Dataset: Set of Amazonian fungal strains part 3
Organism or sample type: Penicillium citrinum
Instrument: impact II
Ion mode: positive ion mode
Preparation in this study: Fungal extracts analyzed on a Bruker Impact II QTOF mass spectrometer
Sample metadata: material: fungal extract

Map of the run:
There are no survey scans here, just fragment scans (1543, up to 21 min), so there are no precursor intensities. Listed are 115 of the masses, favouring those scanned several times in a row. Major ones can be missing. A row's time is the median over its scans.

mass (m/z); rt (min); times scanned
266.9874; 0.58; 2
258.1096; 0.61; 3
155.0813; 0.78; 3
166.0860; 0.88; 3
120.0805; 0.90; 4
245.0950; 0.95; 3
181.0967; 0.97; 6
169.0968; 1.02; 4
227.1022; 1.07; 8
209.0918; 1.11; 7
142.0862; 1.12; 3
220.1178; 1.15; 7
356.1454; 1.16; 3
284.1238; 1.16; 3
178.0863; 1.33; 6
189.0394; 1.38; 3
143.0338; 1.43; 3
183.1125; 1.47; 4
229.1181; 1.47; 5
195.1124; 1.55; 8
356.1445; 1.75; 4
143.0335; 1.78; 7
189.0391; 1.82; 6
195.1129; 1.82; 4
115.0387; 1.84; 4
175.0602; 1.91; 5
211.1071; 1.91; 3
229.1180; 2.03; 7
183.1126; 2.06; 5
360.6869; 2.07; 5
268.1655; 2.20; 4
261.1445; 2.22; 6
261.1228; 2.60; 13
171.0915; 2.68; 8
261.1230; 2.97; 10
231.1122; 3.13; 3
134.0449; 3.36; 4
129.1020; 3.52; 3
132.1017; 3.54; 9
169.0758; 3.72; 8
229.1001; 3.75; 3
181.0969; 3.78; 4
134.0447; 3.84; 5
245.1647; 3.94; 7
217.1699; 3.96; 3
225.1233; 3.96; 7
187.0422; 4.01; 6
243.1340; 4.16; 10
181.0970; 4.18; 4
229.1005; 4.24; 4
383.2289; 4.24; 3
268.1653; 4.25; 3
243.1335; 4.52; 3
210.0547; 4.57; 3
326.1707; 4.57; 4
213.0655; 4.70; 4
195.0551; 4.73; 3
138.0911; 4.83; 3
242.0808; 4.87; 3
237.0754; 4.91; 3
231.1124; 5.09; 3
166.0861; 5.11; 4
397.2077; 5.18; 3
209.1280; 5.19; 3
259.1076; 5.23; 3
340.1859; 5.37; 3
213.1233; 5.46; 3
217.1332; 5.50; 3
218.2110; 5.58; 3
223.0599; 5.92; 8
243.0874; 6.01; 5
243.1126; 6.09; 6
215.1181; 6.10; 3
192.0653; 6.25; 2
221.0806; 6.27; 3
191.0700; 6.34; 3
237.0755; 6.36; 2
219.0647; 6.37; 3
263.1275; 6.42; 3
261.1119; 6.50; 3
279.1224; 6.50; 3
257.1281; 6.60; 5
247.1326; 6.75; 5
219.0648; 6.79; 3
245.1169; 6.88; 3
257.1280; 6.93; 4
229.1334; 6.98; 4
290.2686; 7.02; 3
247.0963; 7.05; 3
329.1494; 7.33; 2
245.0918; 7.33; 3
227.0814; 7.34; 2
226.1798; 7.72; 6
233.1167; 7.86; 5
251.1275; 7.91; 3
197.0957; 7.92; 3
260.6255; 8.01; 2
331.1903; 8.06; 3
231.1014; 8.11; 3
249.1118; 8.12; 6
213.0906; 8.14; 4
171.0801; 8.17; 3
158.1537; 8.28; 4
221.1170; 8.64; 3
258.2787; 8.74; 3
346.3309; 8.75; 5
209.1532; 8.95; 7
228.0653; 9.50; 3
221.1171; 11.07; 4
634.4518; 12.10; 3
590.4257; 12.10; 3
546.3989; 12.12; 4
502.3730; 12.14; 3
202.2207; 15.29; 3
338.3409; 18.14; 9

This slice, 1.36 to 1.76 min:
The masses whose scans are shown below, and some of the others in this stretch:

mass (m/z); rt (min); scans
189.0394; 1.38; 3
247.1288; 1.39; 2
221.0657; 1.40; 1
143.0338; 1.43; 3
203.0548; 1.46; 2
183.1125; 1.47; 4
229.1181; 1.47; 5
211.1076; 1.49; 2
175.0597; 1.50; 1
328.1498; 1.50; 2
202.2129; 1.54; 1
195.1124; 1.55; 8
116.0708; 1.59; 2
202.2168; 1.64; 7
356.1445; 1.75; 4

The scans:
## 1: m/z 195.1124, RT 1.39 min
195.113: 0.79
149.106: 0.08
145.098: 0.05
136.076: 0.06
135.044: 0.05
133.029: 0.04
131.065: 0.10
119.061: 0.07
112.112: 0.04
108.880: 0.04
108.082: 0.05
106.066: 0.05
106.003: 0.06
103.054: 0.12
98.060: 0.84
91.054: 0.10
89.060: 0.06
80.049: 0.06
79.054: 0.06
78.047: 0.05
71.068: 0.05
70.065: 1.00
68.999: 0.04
Assigned product ions: 103.054 C8H7+, 98.060 C5H8NO+, 70.065 C4H8N+. Ion formula C10H15N2O2+; adduct and structure open. (p = 0.99)

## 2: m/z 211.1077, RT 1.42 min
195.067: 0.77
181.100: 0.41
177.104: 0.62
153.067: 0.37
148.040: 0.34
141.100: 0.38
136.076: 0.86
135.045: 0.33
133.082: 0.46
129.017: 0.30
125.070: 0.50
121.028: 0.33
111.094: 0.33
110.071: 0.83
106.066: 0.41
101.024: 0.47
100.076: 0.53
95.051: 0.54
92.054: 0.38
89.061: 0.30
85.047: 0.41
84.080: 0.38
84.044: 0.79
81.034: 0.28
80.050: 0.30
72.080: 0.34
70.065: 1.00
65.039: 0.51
Precursor loses C2H5NO2 to 136.076. Ion formula probably C10H15N2O3+.

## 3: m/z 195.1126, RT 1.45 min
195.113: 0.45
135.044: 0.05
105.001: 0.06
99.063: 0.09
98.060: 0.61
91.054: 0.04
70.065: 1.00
Peaks explained: 98.060 C5H8NO+, 70.065 C4H8N+. Ion formula C10H15N2O2+; adduct and structure open. (p = 1.00)

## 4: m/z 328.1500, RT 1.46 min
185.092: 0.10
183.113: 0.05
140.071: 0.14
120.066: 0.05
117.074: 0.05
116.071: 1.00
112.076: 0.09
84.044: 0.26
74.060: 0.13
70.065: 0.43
Fragment formulas: 140.071 C7H10NO2+, 116.071 C5H10NO2+, 84.044 C4H6NO+, 70.065 C4H8N+. Ion C14H22N3O6+, likely [M+H]+ of C14H21N3O6; structure open. (p = 0.90).
Possible structures (probability):
- CC(O)C(NC(=O)C1CCC(=O)N1)C(=O)N1CCCC1C(=O)O as [M+H]+ (in silico) (16%)
- Glu-Thr-Pro, CC(O)C(NC(=O)C(N)CCC(=O)O)C(=O)N1CCCC1C(=O)O as [M+H-H2O]+ (5%)
- not listed (79%)

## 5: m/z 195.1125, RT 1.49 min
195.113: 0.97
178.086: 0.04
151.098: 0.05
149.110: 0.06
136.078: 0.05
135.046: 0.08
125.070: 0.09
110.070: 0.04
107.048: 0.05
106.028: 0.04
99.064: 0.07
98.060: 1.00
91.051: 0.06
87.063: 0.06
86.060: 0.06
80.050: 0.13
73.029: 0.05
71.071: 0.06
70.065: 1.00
Fragment formulas: 125.070 C6H9N2O+, 98.060 C5H8NO+, 80.050 C5H6N+, 70.065 C4H8N+. Ion formula C10H15N2O2+; adduct and structure open. (p = 1.00)

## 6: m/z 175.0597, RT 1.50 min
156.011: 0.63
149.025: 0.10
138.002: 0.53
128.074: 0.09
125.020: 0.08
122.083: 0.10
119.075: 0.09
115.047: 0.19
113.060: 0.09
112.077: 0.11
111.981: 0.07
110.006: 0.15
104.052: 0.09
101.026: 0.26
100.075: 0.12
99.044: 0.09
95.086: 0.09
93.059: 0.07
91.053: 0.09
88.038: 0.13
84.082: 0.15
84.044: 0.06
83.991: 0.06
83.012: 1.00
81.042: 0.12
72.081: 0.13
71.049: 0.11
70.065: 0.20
Fragments with one fitting formula: 84.044 C4H6NO+, 70.065 C4H8N+. Often a marker: 70.065 (proline immonium); isomers are possible.

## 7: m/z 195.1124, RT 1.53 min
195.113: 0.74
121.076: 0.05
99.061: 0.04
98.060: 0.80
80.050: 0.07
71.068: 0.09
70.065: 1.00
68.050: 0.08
Assigned product ions: 121.076 C7H9N2+, 98.060 C5H8NO+, 80.050 C5H6N+, 70.065 C4H8N+, 68.050 C4H6N+. Ion formula C10H15N2O2+; adduct and structure open. (p = 1.00)

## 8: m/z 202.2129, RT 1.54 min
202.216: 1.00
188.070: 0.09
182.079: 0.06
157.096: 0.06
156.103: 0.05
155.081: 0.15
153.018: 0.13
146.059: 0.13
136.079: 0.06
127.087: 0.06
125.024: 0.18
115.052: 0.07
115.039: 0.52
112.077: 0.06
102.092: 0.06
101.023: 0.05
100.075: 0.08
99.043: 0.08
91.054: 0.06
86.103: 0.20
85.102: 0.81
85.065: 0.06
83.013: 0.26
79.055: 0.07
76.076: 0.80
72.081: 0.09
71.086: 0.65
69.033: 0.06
No annotation.

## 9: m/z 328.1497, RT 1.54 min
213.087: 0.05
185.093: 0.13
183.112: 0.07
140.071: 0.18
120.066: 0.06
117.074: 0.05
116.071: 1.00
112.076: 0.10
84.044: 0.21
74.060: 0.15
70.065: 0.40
Assigned ions: 140.071 C7H10NO2+, 116.071 C5H10NO2+, 84.044 C4H6NO+, 70.065 C4H8N+. Ion C14H22N3O6+, likely [M+H]+ of C14H21N3O6; structure open. (p = 0.91).
Possible structures (probability):
- CC(O)C(NC(=O)C1CCC(=O)N1)C(=O)N1CCCC1C(=O)O as [M+H]+ (in silico) (16%)
- Glu-Thr-Pro, CC(O)C(NC(=O)C(N)CCC(=O)O)C(=O)N1CCCC1C(=O)O as [M+H-H2O]+ (5%)
- not listed (79%)

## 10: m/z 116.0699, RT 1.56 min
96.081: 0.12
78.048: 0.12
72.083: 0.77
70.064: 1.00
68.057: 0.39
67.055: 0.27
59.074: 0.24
Precursor loses CH2O2 to 70.064. Ion C5H10NO2+, likely [M+H]+ of C5H9NO2; structure open.

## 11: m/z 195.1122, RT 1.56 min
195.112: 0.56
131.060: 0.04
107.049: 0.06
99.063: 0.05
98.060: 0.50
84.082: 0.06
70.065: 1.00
Assigned product ions: 107.049 C7H7O+, 98.060 C5H8NO+, 70.065 C4H8N+. Ion formula C10H15N2O2+; adduct and structure open. (p = 1.00)

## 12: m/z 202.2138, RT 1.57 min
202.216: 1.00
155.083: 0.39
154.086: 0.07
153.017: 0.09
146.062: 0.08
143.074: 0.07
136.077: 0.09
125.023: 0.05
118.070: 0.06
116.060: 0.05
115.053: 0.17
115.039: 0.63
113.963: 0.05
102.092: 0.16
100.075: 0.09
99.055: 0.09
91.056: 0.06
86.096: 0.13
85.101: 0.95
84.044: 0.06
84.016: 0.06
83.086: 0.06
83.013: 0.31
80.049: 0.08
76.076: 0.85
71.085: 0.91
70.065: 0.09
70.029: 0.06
Fragments: 102.092 C5H12NO+, 85.101 C6H13+, 76.076 C3H10NO+, 71.085 C5H11+. Ion C12H28NO+, likely [M+H]+ of C12H27NO; structure open. (p = 0.85)

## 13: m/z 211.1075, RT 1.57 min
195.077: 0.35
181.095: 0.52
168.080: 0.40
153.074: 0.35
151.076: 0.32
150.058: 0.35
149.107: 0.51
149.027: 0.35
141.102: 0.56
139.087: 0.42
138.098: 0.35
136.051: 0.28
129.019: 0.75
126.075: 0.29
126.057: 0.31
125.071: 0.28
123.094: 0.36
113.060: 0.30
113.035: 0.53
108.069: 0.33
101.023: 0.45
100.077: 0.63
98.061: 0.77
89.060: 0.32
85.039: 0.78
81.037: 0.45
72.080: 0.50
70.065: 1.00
Assigned ions: 98.061 C5H8NO+, 85.039 C3H5N2O+, 70.065 C4H8N+. Tentatively Aprobarbital, C=CCC1(C(C)C)C(=O)NC(=O)NC1=O (C10H14N2O3, [M+H]+). (p = 0.58).
Possible structures for C10H14N2O3 [M+H]+ (probability):
- Aprobarbital, C=CCC1(C(C)C)C(=O)NC(=O)NC1=O (58%)
- not listed (42%)

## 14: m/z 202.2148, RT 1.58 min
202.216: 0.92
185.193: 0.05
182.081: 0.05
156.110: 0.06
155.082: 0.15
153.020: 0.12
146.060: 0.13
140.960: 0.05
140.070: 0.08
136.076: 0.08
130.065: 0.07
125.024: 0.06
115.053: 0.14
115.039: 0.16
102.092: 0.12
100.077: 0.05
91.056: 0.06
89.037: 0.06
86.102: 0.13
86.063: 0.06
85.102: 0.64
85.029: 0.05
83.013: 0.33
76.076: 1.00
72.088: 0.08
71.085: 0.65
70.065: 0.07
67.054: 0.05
Ion C12H28NO+, likely [M+H]+ of C12H27NO; structure open. A better scan would help confirm this. (p = 0.90)

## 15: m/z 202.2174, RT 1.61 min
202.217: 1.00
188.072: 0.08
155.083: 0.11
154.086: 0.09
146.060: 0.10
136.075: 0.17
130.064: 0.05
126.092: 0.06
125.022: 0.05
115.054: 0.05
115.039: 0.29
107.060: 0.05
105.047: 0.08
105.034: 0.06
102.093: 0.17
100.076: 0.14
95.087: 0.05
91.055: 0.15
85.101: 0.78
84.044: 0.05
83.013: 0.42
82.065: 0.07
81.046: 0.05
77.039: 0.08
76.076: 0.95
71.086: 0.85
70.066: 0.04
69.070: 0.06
Fragment formulas: 85.101 C6H13+, 76.076 C3H10NO+, 71.086 C5H11+, 70.066 C4H8N+, 69.070 C5H9+. Ion C12H28NO+, likely [M+H]+ of C12H27NO; structure open. (p = 0.94)

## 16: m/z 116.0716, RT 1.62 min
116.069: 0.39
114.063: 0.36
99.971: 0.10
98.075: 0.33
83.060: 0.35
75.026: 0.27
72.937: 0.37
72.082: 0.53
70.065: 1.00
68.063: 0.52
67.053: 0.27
Precursor loses CO2 to 72.082. Fragments with one fitting formula: 72.082 C4H10N+, 70.065 C4H8N+, 67.053 C5H7+. Often a marker: 70.065 (proline immonium); isomers are possible.

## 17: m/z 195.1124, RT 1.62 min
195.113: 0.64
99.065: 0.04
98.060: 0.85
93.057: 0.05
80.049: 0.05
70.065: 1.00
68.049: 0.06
Fragment formulas: 98.060 C5H8NO+, 70.065 C4H8N+, 68.049 C4H6N+. Ion formula C10H15N2O2+; adduct and structure open. (p = 1.00)

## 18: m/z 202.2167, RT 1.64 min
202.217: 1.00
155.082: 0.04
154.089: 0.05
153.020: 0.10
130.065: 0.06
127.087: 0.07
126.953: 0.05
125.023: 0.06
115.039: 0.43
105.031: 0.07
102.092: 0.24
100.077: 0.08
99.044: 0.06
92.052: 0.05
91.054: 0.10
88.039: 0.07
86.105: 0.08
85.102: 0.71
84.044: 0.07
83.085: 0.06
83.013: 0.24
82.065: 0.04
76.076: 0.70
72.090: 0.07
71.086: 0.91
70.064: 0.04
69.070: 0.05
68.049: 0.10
Fragments: 85.102 C6H13+, 76.076 C3H10NO+, 71.086 C5H11+. Ion C12H28NO+, likely [M+H]+ of C12H27NO; structure open. (p = 0.94)

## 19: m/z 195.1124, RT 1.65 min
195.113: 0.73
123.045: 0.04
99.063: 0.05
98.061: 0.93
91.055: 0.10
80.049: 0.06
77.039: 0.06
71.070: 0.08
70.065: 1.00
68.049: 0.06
Assigned product ions: 98.061 C5H8NO+, 70.065 C4H8N+. Ion formula C10H15N2O2+; adduct and structure open. (p = 1.00)

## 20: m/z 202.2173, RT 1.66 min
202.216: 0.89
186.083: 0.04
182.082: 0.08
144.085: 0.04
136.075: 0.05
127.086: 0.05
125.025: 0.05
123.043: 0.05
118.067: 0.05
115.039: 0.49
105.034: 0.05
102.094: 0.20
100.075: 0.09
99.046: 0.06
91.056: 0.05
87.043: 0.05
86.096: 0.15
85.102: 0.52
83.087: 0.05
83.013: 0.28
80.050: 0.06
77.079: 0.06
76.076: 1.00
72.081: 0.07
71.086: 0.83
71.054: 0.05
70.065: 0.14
Peaks explained: 86.096 C5H12N+, 85.102 C6H13+, 76.076 C3H10NO+, 71.086 C5H11+. Ion C12H28NO+, likely [M+H]+ of C12H27NO; structure open. (p = 0.94)

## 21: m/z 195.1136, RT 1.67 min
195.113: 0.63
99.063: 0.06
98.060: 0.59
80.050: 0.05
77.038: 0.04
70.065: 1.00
Fragment formulas: 98.060 C5H8NO+, 70.065 C4H8N+. Ion formula C10H15N2O2+; adduct and structure open. (p = 1.00)

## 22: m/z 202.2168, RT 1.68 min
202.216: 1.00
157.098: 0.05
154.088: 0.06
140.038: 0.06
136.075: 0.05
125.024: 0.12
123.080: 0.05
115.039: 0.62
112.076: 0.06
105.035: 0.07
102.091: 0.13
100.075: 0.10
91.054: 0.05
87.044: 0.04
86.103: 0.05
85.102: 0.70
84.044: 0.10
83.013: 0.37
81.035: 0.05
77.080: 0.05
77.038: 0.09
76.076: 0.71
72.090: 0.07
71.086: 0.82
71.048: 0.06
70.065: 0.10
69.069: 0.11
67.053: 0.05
Ion C12H28NO+, likely [M+H]+ of C12H27NO; structure open. (p = 0.95)

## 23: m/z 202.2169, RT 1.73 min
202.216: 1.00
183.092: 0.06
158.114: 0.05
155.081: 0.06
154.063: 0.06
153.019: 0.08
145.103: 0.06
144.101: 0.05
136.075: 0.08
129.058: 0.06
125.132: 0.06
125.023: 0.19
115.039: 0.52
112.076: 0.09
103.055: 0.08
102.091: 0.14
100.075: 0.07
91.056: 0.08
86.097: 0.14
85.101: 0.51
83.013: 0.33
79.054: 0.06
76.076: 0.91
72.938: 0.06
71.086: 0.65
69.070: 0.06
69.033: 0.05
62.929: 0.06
Fragment formulas: 102.091 C5H12NO+, 85.101 C6H13+, 76.076 C3H10NO+, 71.086 C5H11+. Ion C12H28NO+, likely [M+H]+ of C12H27NO; structure open. (p = 0.94)

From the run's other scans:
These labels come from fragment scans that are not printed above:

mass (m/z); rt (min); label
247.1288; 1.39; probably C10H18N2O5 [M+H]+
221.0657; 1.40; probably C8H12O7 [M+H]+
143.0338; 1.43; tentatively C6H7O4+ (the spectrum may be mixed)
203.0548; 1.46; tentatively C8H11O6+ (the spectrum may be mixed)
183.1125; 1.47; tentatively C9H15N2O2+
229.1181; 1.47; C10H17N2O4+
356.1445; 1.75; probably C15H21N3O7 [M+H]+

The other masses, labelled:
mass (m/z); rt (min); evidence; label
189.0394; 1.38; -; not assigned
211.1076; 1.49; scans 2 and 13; tentatively Aprobarbital, C10H14N2O3 [M+H]+
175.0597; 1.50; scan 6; not assigned
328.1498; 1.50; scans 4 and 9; probably C14H21N3O6 [M+H]+
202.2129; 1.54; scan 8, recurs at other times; not assigned (perhaps background, or a peak's tail)
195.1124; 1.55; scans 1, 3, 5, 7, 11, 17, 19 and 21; C10H15N2O2+
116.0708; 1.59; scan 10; probably C5H9NO2 [M+H]+
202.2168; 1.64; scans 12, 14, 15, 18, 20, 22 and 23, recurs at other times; probably C12H27NO [M+H]+ (perhaps background, or a peak's tail)